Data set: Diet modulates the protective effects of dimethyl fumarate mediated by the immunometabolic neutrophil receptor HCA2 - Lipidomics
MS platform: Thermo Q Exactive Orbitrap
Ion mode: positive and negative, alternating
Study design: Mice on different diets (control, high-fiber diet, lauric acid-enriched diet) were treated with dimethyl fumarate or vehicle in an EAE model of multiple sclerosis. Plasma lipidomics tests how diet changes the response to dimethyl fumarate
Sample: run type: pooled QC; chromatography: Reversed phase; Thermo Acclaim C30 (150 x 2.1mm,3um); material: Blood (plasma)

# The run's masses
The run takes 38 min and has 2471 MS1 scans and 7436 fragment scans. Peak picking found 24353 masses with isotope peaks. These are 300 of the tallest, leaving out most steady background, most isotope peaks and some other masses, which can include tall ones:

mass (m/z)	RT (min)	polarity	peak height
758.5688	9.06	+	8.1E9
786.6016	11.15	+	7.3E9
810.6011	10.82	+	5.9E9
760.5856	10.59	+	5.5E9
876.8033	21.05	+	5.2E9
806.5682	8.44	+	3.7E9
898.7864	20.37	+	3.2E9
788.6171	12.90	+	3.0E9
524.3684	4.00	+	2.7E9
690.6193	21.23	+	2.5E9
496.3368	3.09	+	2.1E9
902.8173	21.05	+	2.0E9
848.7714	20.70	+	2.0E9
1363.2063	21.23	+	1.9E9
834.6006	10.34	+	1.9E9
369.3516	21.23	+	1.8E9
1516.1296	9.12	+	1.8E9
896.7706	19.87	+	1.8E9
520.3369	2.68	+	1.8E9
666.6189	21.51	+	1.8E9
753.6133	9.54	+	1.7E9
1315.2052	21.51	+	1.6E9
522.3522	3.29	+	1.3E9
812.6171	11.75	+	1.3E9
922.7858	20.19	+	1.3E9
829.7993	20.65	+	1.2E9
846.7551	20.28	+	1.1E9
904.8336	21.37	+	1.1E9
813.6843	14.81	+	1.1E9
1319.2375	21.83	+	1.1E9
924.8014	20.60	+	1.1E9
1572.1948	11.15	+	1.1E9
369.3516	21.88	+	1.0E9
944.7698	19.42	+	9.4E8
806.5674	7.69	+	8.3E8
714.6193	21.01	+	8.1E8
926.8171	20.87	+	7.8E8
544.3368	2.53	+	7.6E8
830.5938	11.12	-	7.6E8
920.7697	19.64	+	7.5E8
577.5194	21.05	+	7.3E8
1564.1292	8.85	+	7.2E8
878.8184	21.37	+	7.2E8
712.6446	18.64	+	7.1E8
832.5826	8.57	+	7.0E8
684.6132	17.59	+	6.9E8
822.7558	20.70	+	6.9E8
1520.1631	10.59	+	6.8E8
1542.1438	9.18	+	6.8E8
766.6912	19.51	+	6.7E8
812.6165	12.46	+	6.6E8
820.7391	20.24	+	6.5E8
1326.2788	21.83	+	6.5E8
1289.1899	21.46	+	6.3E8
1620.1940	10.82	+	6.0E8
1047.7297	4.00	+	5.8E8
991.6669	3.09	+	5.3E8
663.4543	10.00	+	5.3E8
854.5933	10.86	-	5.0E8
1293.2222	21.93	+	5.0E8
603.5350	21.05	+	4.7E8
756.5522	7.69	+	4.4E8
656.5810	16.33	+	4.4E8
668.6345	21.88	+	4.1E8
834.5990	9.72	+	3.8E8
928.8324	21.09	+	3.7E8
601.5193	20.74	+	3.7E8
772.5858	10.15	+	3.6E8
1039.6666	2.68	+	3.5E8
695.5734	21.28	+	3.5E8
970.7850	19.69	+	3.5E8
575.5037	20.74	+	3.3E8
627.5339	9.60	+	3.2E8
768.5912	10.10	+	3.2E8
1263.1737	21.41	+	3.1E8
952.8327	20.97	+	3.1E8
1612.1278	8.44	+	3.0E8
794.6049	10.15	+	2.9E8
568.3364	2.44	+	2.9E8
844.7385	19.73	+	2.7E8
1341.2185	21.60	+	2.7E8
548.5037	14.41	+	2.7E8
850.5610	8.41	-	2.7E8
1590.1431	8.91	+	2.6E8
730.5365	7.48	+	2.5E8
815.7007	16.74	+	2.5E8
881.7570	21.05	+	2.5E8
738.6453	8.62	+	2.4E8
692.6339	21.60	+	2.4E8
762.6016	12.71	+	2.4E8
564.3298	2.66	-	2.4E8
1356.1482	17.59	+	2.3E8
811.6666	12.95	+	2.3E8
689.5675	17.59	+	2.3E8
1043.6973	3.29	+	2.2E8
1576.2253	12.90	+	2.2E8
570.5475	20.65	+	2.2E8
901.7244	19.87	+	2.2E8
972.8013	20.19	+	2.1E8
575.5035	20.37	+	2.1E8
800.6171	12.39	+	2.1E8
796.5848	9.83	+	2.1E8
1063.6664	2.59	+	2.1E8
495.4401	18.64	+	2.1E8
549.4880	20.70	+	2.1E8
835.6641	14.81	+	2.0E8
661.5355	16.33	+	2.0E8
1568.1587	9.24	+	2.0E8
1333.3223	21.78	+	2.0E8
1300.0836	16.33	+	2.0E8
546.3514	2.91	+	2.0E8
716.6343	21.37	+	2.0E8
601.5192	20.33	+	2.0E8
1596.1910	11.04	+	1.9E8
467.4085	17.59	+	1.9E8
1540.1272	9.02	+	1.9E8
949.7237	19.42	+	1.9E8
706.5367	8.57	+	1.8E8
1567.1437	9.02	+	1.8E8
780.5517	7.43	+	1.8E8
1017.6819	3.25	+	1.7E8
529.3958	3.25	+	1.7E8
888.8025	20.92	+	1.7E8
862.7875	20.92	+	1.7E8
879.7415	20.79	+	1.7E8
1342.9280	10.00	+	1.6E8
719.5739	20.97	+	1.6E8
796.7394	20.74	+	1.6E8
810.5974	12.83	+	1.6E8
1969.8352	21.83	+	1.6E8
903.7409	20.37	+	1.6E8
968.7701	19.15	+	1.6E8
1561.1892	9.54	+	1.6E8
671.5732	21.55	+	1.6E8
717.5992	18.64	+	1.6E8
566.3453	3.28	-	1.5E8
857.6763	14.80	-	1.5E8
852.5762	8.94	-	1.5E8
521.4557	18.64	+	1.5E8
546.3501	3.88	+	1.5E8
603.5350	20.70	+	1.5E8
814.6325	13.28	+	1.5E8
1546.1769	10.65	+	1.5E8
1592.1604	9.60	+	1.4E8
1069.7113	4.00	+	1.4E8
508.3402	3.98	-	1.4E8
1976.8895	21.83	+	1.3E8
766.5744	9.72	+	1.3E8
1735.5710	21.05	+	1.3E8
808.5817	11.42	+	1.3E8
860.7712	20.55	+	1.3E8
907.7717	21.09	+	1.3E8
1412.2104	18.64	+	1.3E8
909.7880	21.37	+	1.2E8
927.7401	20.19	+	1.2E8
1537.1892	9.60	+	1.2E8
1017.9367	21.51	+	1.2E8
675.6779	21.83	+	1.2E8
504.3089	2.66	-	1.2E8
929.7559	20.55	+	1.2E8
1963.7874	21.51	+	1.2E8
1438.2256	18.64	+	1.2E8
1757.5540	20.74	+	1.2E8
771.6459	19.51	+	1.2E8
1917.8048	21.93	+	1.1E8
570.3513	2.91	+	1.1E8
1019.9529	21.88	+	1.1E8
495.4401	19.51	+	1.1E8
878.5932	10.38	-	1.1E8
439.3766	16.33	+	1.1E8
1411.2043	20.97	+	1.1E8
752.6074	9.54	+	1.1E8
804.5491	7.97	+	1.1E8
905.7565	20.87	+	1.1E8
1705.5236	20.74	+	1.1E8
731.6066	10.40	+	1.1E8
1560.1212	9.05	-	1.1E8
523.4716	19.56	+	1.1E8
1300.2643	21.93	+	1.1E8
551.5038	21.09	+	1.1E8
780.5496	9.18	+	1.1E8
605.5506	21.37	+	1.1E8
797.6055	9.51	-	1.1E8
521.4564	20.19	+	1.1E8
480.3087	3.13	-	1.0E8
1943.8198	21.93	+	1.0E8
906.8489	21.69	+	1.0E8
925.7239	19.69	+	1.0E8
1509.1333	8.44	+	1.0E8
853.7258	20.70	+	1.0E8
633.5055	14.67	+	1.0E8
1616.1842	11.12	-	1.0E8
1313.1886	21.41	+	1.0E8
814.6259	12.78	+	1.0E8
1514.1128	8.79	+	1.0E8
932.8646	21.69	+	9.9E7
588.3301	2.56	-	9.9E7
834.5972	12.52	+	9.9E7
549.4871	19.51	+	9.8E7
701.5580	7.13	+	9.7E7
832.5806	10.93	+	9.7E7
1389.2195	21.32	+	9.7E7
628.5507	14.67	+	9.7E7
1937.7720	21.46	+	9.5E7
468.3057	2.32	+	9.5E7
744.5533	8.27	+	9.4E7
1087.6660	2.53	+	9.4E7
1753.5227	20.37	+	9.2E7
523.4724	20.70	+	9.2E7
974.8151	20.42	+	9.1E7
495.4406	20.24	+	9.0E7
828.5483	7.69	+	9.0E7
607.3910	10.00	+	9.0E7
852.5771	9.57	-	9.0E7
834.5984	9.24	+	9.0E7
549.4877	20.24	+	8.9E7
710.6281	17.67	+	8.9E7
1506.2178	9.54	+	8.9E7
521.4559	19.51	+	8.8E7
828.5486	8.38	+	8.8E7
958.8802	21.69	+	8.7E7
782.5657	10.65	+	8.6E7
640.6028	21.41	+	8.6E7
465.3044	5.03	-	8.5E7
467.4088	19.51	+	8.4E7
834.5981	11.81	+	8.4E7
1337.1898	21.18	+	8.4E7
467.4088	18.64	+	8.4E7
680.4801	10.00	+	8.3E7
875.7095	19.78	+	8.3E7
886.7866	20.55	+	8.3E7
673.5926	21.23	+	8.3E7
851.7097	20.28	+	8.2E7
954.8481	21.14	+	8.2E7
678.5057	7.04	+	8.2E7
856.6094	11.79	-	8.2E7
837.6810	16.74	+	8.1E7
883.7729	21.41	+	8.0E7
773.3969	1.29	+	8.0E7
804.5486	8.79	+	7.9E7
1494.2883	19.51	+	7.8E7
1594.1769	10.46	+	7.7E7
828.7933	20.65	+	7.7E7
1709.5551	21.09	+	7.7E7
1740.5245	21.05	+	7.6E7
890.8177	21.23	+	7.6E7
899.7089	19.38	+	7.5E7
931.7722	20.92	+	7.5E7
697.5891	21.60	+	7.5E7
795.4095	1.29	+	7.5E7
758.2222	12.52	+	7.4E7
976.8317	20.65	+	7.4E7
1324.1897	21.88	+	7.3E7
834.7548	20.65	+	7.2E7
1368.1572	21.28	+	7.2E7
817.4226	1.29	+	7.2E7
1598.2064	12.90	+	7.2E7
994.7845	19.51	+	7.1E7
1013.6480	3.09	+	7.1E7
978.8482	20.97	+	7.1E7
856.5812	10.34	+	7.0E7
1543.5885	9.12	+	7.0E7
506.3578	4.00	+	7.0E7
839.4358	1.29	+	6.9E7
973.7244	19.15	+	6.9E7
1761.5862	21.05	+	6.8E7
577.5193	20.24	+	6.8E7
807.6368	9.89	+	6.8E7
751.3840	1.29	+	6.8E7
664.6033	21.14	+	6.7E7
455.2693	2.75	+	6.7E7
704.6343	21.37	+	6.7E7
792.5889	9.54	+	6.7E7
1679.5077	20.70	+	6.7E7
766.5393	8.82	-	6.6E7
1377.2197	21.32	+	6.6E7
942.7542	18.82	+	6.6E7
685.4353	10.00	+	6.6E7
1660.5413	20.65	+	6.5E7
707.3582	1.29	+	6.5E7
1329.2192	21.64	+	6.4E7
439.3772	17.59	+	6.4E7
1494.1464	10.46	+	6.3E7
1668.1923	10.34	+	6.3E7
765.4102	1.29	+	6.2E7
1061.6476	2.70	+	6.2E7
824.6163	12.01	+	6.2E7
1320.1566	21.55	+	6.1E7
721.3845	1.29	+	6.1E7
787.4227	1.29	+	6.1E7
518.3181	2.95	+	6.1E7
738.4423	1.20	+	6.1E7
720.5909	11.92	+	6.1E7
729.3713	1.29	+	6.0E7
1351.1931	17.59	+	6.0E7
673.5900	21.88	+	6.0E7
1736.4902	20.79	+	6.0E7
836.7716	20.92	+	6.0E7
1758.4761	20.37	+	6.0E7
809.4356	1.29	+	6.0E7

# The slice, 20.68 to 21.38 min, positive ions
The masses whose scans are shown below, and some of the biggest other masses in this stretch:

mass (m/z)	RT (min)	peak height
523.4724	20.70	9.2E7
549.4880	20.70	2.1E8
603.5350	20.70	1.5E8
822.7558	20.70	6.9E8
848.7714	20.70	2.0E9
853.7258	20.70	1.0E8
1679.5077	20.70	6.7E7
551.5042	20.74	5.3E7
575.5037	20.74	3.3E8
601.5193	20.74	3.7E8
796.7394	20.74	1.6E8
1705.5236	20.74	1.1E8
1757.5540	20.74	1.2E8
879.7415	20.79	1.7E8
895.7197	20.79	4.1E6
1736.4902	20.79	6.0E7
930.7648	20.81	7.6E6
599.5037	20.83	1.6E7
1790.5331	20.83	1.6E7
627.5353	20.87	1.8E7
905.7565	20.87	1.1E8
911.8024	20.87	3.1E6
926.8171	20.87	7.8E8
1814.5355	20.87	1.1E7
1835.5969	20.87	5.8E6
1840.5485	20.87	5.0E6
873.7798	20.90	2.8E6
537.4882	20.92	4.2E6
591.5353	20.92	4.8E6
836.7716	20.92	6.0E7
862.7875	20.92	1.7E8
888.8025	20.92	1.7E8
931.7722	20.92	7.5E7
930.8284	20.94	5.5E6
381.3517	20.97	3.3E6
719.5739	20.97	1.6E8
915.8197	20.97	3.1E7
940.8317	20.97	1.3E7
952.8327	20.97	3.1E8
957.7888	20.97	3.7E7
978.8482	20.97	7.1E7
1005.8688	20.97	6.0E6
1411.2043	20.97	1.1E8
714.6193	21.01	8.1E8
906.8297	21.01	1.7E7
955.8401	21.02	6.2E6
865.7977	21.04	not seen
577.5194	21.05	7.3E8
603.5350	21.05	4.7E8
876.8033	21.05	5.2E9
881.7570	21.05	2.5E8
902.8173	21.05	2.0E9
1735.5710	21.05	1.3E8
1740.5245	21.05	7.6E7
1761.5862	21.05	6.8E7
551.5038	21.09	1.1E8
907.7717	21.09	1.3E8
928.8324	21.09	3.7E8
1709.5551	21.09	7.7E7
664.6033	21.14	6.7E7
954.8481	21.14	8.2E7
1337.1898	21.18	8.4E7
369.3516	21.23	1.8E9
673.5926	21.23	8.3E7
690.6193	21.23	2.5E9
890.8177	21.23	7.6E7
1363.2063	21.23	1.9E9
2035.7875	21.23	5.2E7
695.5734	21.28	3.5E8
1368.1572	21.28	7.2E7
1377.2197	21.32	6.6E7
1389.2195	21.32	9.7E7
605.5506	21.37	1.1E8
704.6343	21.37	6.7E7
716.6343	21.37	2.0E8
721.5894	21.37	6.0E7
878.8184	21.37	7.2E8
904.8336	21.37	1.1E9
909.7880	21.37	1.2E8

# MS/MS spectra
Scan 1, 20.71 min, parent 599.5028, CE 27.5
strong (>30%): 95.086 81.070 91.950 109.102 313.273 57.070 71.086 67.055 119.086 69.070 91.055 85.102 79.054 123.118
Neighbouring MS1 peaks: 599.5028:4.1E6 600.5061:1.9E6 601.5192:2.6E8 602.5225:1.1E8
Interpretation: Tentative composition C39H67O4+.
Annotated peaks: 57.070 C4H9+; 67.055 C5H7+; 69.070 C5H9+; 71.086 C5H11+; 79.054 C6H7+; 81.070 C6H9+; 85.102 C6H13+; 91.055 C7H7+; 95.086 C7H11+; 109.102 C8H13+; 119.086 C9H11+; 123.118 C9H15+; 313.273 C19H37O3+

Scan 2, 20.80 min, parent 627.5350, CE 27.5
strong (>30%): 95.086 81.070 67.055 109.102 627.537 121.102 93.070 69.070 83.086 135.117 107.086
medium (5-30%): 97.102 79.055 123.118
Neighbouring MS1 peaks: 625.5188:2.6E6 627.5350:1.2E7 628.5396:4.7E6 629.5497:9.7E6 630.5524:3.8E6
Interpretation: Likely formula C41H72O5 ([M+H-H2O]+, ion C41H71O4+).
Annotated peaks: 67.055 C5H7+; 69.070 C5H9+; 79.055 C6H7+; 81.070 C6H9+; 83.086 C6H11+; 93.070 C7H9+; 95.086 C7H11+; 97.102 C7H13+; 107.086 C8H11+; 109.102 C8H13+; 121.102 C9H13+; 123.118 C9H15+; 135.117 C10H15+; 627.537 precursor

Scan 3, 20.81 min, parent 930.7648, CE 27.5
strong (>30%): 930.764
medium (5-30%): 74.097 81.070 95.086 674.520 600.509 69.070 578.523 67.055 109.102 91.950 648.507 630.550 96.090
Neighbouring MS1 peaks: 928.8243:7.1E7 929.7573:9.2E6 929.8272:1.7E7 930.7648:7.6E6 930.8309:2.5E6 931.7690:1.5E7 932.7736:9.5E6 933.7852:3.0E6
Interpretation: Tentative composition C59H102NaO6+. What was isolated is the M+1 isotope of that ion.

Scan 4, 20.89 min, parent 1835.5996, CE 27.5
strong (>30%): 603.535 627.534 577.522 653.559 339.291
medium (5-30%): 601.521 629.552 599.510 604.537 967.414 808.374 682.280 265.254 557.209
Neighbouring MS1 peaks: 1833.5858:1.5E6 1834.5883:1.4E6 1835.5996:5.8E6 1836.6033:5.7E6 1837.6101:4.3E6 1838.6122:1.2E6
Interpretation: Tentative composition C118H212NO12+. This ion alone may not settle the call. Much of the strong signal is not assigned to this ion.

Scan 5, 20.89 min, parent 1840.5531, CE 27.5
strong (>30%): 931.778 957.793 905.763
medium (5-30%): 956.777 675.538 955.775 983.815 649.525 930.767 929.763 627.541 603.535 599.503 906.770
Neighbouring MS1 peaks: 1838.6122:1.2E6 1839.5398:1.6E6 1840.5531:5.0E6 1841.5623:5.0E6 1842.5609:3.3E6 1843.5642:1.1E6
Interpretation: Tentative composition C118H208NaO12+. This ion alone may not settle the call. Much of the strong signal is not assigned to this ion.

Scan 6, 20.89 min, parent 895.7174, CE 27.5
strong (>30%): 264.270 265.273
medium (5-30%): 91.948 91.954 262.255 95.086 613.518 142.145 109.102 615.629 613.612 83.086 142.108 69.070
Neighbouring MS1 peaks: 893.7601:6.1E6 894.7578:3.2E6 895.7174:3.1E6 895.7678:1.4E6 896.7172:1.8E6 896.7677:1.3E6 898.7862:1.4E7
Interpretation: The ion is C55H100KO6+. This ion alone may not settle the call. Much of the strong signal is not assigned to this ion.

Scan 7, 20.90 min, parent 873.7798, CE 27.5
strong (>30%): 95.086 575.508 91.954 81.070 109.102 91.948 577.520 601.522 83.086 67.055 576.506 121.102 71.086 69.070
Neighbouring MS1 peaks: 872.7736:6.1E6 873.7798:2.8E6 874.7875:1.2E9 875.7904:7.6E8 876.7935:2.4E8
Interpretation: Small ions: 121.102 C9H13+, 109.102 C8H13+, 95.086 C7H11+, 83.086 C6H11+, 81.070 C6H9+, 71.086 C5H11+, 69.070 C5H9+, 67.055 C5H7+. No formula scored well. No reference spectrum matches.

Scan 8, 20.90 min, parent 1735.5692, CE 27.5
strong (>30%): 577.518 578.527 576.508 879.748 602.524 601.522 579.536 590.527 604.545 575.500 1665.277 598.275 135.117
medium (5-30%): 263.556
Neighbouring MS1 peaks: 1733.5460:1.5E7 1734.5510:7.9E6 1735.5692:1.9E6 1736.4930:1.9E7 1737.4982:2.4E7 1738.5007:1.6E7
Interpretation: The ion is C110H208NO12+. This ion alone may not settle the call. Much of the strong signal is not assigned to this ion.

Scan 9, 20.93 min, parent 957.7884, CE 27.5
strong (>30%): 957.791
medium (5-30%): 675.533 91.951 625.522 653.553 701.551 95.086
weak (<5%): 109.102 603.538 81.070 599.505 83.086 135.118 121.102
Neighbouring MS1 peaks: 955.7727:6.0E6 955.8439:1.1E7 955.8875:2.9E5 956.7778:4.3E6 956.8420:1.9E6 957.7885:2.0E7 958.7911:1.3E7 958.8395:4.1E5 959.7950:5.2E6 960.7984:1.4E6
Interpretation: Tentative composition C61H106NaO6+.
Annotated peaks: 81.070 C6H9+; 83.086 C6H11+; 95.086 C7H11+; 109.102 C8H13+; 121.102 C9H13+; 135.118 C10H15+; 701.551 C45H74NaO4+; 957.791 precursor

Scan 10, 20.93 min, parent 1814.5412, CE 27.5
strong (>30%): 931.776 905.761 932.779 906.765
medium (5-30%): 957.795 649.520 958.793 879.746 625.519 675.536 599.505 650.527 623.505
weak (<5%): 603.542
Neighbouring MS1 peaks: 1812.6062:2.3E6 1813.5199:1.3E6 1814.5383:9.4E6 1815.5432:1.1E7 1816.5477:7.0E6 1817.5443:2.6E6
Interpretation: Tentative composition C118H205O12+. This ion alone may not settle the call. Much of the strong signal is not assigned to this ion.

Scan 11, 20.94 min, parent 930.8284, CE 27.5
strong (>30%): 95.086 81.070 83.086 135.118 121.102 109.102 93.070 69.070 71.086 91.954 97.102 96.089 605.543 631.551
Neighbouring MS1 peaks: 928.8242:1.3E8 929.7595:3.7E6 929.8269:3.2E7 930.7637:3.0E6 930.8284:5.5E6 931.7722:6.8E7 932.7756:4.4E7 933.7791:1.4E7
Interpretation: Small ions: 135.118 C10H15+, 121.102 C9H13+, 109.102 C8H13+, 97.102 C7H13+, 95.086 C7H11+, 93.070 C7H9+, 83.086 C6H11+, 81.070 C6H9+, 71.086 C5H11+, 69.070 C5H9+. No formula scored well. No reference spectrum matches.

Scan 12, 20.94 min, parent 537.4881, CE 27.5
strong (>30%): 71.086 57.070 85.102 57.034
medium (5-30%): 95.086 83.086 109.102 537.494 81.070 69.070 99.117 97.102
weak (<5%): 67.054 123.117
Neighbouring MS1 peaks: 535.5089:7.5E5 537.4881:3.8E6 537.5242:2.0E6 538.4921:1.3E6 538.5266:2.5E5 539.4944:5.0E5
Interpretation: Tentative composition C34H65O4+.
Annotated peaks: 57.034 C3H5O+; 57.070 C4H9+; 67.054 C5H7+; 69.070 C5H9+; 71.086 C5H11+; 81.070 C6H9+; 83.086 C6H11+; 85.102 C6H13+; 95.086 C7H11+; 97.102 C7H13+; 99.117 C7H15+; 109.102 C8H13+; 123.117 C9H15+; 537.494 precursor

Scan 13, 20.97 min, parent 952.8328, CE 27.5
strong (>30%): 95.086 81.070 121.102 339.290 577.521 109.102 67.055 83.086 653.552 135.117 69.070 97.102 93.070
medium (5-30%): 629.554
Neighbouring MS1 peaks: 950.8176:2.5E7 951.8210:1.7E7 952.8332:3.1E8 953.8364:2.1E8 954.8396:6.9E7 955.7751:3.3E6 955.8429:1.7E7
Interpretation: [M+NH4]+ of TG 58:6, C61H106O6 (rule-based lipid annotation).
Annotated peaks: 67.055 C5H7+; 69.070 C5H9+; 81.070 C6H9+; 83.086 C6H11+; 93.070 C7H9+; 95.086 C7H11+; 97.102 C7H13+; 109.102 C8H13+; 121.102 C9H13+; 135.117 C10H15+; 339.290 C21H39O3+; 577.521 C37H69O4+; 629.554 C41H73O4+; 653.552 C43H73O4+

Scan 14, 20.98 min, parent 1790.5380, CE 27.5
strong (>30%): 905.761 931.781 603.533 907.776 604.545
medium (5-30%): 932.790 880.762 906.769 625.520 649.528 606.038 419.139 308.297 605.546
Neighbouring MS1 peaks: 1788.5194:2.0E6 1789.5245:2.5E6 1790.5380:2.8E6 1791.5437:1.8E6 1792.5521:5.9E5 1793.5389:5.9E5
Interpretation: The ion is C116H205O12+. This ion alone may not settle the call. Much of the strong signal is not assigned to this ion.

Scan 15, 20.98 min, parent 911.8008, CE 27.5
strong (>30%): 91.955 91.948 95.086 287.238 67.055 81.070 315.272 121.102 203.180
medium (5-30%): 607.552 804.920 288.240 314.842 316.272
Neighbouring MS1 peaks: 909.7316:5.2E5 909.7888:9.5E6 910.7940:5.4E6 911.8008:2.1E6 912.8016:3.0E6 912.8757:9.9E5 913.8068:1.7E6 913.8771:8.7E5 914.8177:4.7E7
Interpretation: Tentative composition C59H105O6+. What was isolated is the M+2 isotope of that ion.

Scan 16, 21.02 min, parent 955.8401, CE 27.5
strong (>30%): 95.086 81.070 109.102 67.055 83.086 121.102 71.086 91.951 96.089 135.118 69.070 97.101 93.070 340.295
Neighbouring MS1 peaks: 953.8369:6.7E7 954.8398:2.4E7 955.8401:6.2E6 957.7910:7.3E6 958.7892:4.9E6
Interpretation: The ion is C60H111N2O6+. This ion alone may not settle the call.
Annotated peaks: 67.055 C5H7+; 69.070 C5H9+; 71.086 C5H11+; 81.070 C6H9+; 83.086 C6H11+; 93.070 C7H9+; 95.086 C7H11+; 97.101 C7H13+; 109.102 C8H13+; 121.102 C9H13+; 135.118 C10H15+

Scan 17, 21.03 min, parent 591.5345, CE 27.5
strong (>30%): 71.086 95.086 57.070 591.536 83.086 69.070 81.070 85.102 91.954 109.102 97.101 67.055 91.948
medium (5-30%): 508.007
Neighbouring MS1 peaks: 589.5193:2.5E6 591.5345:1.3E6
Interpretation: Likely formula C38H72O5 ([M+H-H2O]+, ion C38H71O4+).
Annotated peaks: 57.070 C4H9+; 67.055 C5H7+; 69.070 C5H9+; 71.086 C5H11+; 81.070 C6H9+; 83.086 C6H11+; 85.102 C6H13+; 95.086 C7H11+; 97.101 C7H13+; 109.102 C8H13+; 591.536 precursor

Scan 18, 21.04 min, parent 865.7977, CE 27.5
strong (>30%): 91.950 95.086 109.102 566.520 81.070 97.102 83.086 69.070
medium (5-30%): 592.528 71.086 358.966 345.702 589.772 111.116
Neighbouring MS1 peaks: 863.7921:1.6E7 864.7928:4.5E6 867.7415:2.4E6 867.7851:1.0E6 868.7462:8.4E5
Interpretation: The ion is C53H105N2O6+. This ion alone may not settle the call.
Annotated peaks: 69.070 C5H9+; 71.086 C5H11+; 81.070 C6H9+; 83.086 C6H11+; 95.086 C7H11+; 97.102 C7H13+; 109.102 C8H13+; 111.116 C8H15+; 566.520 C35H68NO4+; 592.528 C37H70NO4+

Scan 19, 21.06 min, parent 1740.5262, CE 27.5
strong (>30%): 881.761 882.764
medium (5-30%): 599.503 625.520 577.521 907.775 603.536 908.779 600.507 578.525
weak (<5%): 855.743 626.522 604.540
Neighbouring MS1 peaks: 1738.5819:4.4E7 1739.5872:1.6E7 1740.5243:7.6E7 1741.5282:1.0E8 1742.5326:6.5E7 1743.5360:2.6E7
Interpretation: The ion is C110H204NaO12+. This ion alone may not settle the call. Much of the strong signal is not assigned to this ion.

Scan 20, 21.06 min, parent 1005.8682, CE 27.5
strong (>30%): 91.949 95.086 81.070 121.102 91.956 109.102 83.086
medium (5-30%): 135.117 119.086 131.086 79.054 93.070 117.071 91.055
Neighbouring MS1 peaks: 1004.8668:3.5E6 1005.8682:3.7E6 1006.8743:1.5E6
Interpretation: Tentative composition C65H114NO6+. What was isolated is the M+1 isotope of that ion.

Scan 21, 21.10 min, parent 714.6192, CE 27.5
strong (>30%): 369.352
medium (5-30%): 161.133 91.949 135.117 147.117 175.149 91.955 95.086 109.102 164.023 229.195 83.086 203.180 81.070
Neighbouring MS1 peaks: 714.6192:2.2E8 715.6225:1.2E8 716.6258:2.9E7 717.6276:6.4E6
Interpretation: Fragments are those of a cholesteryl ester. Mass fits CE 22:6, C49H76O2, as [M+NH4]+. The chain is known only by its carbons and double bonds.
Annotated peaks: 81.070 C6H9+; 83.086 C6H11+; 95.086 C7H11+; 109.102 C8H13+; 135.117 C10H15+; 147.117 C11H15+; 161.133 C12H17+; 175.149 C13H19+; 203.180 C15H23+; 229.195 C17H25+; 369.352 C27H45+

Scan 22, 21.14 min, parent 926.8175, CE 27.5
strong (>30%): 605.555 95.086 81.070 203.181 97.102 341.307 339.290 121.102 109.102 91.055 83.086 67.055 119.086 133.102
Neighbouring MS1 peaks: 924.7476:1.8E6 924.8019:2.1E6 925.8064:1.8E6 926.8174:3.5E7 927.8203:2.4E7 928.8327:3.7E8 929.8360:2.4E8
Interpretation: triacylglycerol; TG 56:5; C59H104O6; [M+NH4]+.
Annotated peaks: 67.055 C5H7+; 81.070 C6H9+; 83.086 C6H11+; 91.055 C7H7+; 95.086 C7H11+; 97.102 C7H13+; 109.102 C8H13+; 119.086 C9H11+; 121.102 C9H13+; 133.102 C10H13+; 203.181 C15H23+; 339.290 C21H39O3+; 341.307 C21H41O3+; 605.555 C39H73O4+

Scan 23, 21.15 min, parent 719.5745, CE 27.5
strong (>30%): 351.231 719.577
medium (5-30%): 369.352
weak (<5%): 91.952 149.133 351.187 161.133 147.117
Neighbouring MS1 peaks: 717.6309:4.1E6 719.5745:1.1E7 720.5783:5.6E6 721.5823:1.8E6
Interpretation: Elutes with scan 21, and the two masses fit one molecule, C49H76O2, as [M+NH4]+ there and [M+Na]+ here. Likely the lipid CE 22:6 (C49H76O2, [M+Na]+).
Annotated peaks: 351.231 C22H32NaO2+; 719.577 precursor

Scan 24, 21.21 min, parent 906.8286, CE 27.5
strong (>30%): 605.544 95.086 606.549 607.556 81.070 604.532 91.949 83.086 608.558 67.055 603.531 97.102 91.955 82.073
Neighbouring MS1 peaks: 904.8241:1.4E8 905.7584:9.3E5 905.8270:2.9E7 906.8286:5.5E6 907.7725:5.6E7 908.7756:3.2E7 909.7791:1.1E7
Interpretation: Small ions: 97.102 C7H13+, 95.086 C7H11+, 83.086 C6H11+, 81.070 C6H9+, 67.055 C5H7+. No formula scored well. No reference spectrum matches.

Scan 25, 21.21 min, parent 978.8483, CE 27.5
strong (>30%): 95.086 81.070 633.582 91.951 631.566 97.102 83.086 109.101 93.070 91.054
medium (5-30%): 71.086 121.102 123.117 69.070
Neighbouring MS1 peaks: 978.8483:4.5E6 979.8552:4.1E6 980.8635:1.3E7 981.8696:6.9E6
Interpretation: Tentative composition C63H112NO6+.
Annotated peaks: 69.070 C5H9+; 71.086 C5H11+; 81.070 C6H9+; 83.086 C6H11+; 91.054 C7H7+; 93.070 C7H9+; 95.086 C7H11+; 97.102 C7H13+; 109.101 C8H13+; 121.102 C9H13+; 123.117 C9H15+; 631.566 C41H75O4+; 633.582 C41H77O4+

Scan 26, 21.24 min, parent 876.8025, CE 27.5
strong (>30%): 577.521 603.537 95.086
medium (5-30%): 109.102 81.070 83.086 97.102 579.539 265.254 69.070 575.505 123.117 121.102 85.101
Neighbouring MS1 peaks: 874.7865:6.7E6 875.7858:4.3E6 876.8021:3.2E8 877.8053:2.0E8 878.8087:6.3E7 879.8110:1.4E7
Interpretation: triacylglycerol; TG 52:2; C55H102O6; [M+NH4]+.
Annotated peaks: 69.070 C5H9+; 81.070 C6H9+; 83.086 C6H11+; 85.101 C6H13+; 95.086 C7H11+; 97.102 C7H13+; 109.102 C8H13+; 121.102 C9H13+; 123.117 C9H15+; 265.254 C18H33O+; 575.505 C37H67O4+; 577.521 C37H69O4+; 579.539 C37H71O4+; 603.537 C39H71O4+

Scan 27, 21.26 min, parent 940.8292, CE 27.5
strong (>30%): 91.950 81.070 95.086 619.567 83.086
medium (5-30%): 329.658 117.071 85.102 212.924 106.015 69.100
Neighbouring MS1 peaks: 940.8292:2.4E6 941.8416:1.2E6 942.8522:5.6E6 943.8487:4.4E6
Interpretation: Tentative composition C60H110NO6+. Likely class: Glycerolipids.
Annotated peaks: 81.070 C6H9+; 83.086 C6H11+; 85.102 C6H13+; 95.086 C7H11+; 117.071 C9H9+; 619.567 C40H75O4+

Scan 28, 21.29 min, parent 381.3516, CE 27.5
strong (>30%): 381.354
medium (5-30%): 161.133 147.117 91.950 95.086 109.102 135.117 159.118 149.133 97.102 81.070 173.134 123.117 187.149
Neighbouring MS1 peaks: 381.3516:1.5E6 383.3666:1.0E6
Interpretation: The ion is C28H45+. A better scan would help confirm this.
Possible structures for C28H46O [M+H-H2O]+ (probability): 24-Methylenecholesterol, C=C(CCC(C)C1CCC2C3CC=C4CC(O)CCC4(C)C3CCC12C)C(C)C, p=0.11; something else, p=0.89
Annotated peaks: 81.070 C6H9+; 95.086 C7H11+; 97.102 C7H13+; 109.102 C8H13+; 123.117 C9H15+; 135.117 C10H15+; 147.117 C11H15+; 149.133 C11H17+; 159.118 C12H15+; 161.133 C12H17+; 173.134 C13H17+; 187.149 C14H19+ (loss of C14H26); 381.354 precursor

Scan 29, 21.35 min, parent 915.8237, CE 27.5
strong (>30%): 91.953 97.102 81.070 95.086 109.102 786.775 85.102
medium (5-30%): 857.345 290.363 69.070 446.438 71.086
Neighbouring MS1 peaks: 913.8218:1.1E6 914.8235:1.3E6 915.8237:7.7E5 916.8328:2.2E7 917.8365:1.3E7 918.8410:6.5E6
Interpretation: Tentative composition C58H108NO6+. What was isolated is the M+1 isotope of that ion.

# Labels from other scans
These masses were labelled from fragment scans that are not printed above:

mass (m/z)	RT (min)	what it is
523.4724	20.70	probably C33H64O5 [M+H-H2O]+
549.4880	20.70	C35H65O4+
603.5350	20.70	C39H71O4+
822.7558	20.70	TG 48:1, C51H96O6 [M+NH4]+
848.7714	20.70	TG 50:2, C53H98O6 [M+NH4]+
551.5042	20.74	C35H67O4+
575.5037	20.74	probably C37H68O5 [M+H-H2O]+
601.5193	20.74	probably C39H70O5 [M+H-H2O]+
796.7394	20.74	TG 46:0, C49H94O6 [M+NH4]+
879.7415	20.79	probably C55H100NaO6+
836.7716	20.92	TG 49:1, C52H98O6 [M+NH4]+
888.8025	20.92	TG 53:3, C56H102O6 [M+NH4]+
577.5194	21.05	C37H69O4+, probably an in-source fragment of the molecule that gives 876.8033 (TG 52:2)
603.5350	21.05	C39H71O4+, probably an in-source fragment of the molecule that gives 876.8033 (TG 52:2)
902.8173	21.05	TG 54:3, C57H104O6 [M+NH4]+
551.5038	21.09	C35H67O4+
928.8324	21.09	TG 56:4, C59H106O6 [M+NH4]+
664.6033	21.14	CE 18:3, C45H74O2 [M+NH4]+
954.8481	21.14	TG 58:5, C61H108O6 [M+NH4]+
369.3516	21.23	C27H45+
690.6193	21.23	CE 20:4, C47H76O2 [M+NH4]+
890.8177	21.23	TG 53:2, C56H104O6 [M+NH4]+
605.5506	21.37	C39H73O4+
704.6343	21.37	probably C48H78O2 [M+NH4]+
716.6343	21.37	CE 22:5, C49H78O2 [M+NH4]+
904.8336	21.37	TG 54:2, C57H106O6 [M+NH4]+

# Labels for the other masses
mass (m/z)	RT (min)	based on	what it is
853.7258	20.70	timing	probably [M+Na]+ of the molecule that gives 848.7714 (TG 50:2)
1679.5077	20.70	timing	probably [2M+NH4]+ of the molecule that gives 848.7714 (TG 50:2)
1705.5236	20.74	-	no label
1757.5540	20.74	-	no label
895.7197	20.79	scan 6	probably C55H100KO6+ (the spectrum may be mixed)
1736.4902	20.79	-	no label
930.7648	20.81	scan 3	perhaps an isotope peak of C59H102NaO6+
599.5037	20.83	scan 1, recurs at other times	tentatively C39H67O4+ (perhaps background, or a peak's tail)
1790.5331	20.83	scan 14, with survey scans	probably an isotope peak of 1788.5226, and not the ion that its scan alone suggests
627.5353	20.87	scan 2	probably C41H72O5 [M+H-H2O]+
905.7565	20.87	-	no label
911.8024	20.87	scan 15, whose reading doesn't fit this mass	no label
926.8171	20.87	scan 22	TG 56:5, C59H104O6 [M+NH4]+
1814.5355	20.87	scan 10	tentatively C118H205O12+ (the spectrum may be mixed)
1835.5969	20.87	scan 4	tentatively C118H212NO12+ (the spectrum may be mixed)
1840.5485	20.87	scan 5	tentatively C118H208NaO12+ (the spectrum may be mixed)
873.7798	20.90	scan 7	no label
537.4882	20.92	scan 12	tentatively C34H65O4+
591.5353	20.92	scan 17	probably C38H72O5 [M+H-H2O]+
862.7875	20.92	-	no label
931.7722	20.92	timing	probably [M+Na]+ of the molecule that gives 926.8171 (TG 56:5)
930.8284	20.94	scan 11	no label
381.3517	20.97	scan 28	probably C28H45+
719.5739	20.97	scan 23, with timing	probably [M+Na]+ of the molecule that gives 714.6193 (CE 22:6)
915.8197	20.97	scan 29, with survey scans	probably an isotope peak of 914.8172
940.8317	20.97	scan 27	tentatively C60H110NO6+
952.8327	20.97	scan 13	TG 58:6, C61H106O6 [M+NH4]+
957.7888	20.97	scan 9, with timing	probably [M+Na]+ of the molecule that gives 952.8327 (TG 58:6)
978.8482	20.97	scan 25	tentatively C63H112NO6+
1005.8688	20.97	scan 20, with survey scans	probably an isotope peak of 1004.8641
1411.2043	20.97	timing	probably [2M+NH4]+ of the molecule that gives 714.6193 (CE 22:6)
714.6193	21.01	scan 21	CE 22:6, C49H76O2 [M+NH4]+
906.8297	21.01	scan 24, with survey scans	probably an isotope peak of 902.8173
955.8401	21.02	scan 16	probably C60H111N2O6+
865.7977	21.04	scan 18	probably C53H105N2O6+ (not in the survey scan, so doubtful)
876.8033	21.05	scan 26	TG 52:2, C55H102O6 [M+NH4]+
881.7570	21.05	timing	probably [M+Na]+ of the molecule that gives 876.8033 (TG 52:2)
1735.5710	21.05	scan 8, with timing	probably [2M+NH4]+ of the molecule that gives 876.8033 (TG 52:2)
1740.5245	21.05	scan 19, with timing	probably [2M+Na]+ of the molecule that gives 876.8033 (TG 52:2)
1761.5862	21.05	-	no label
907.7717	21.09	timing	probably [M+Na]+ of the molecule that gives 902.8173 (TG 54:3)
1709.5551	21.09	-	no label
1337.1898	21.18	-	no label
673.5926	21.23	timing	probably [M+H]+ of the molecule that gives 690.6193 (CE 20:4)
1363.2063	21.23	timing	probably [2M+NH4]+ of the molecule that gives 690.6193 (CE 20:4)
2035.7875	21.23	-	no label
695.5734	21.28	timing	probably [M+Na]+ of the molecule that gives 690.6193 (CE 20:4)
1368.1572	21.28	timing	probably [2M+Na]+ of the molecule that gives 690.6193 (CE 20:4)
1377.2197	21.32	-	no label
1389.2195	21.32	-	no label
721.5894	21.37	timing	probably [M+Na]+ of the molecule that gives 716.6343 (CE 22:5)
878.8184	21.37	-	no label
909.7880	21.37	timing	probably [M+Na]+ of the molecule that gives 904.8336 (TG 54:2)

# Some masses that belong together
- At 20.70 min, 3 masses probably come from one molecule, TG 50:2 (C53H98O6): 848.7714 [M+NH4]+, 853.7258 [M+Na]+ and 1679.5077 [2M+NH4]+.
- At 20.87 min, 2 masses probably come from one molecule, TG 56:5 (C59H104O6): 926.8171 [M+NH4]+ and 931.7722 [M+Na]+.
- At 20.97 min, 2 masses probably come from one molecule, TG 58:6 (C61H106O6): 952.8327 [M+NH4]+ and 957.7888 [M+Na]+.
- At 21.01 min, 3 masses probably come from one molecule, CE 22:6 (C49H76O2): 714.6193 [M+NH4]+, 719.5739 [M+Na]+ and 1411.2043 [2M+NH4]+.
- At 21.05 min, 6 masses probably come from one molecule, TG 52:2 (C55H102O6): 876.8033 [M+NH4]+, 881.7570 [M+Na]+, 1740.5245 [2M+Na]+, 1735.5710 [2M+NH4]+, 577.5194 fragment and 603.5350 fragment.
- At 21.05 min, 2 masses probably come from one molecule, TG 54:3 (C57H104O6): 902.8173 [M+NH4]+ and 907.7717 [M+Na]+.
- At 21.23 min, 5 masses probably come from one molecule, CE 20:4 (C47H76O2): 690.6193 [M+NH4]+, 673.5926 [M+H]+, 695.5734 [M+Na]+, 1368.1572 [2M+Na]+ and 1363.2063 [2M+NH4]+.
- At 21.37 min, 2 masses probably come from one molecule, TG 54:2 (C57H106O6): 904.8336 [M+NH4]+ and 909.7880 [M+Na]+.
- At 21.37 min, 2 masses probably come from one molecule, CE 22:5 (C49H78O2): 716.6343 [M+NH4]+ and 721.5894 [M+Na]+.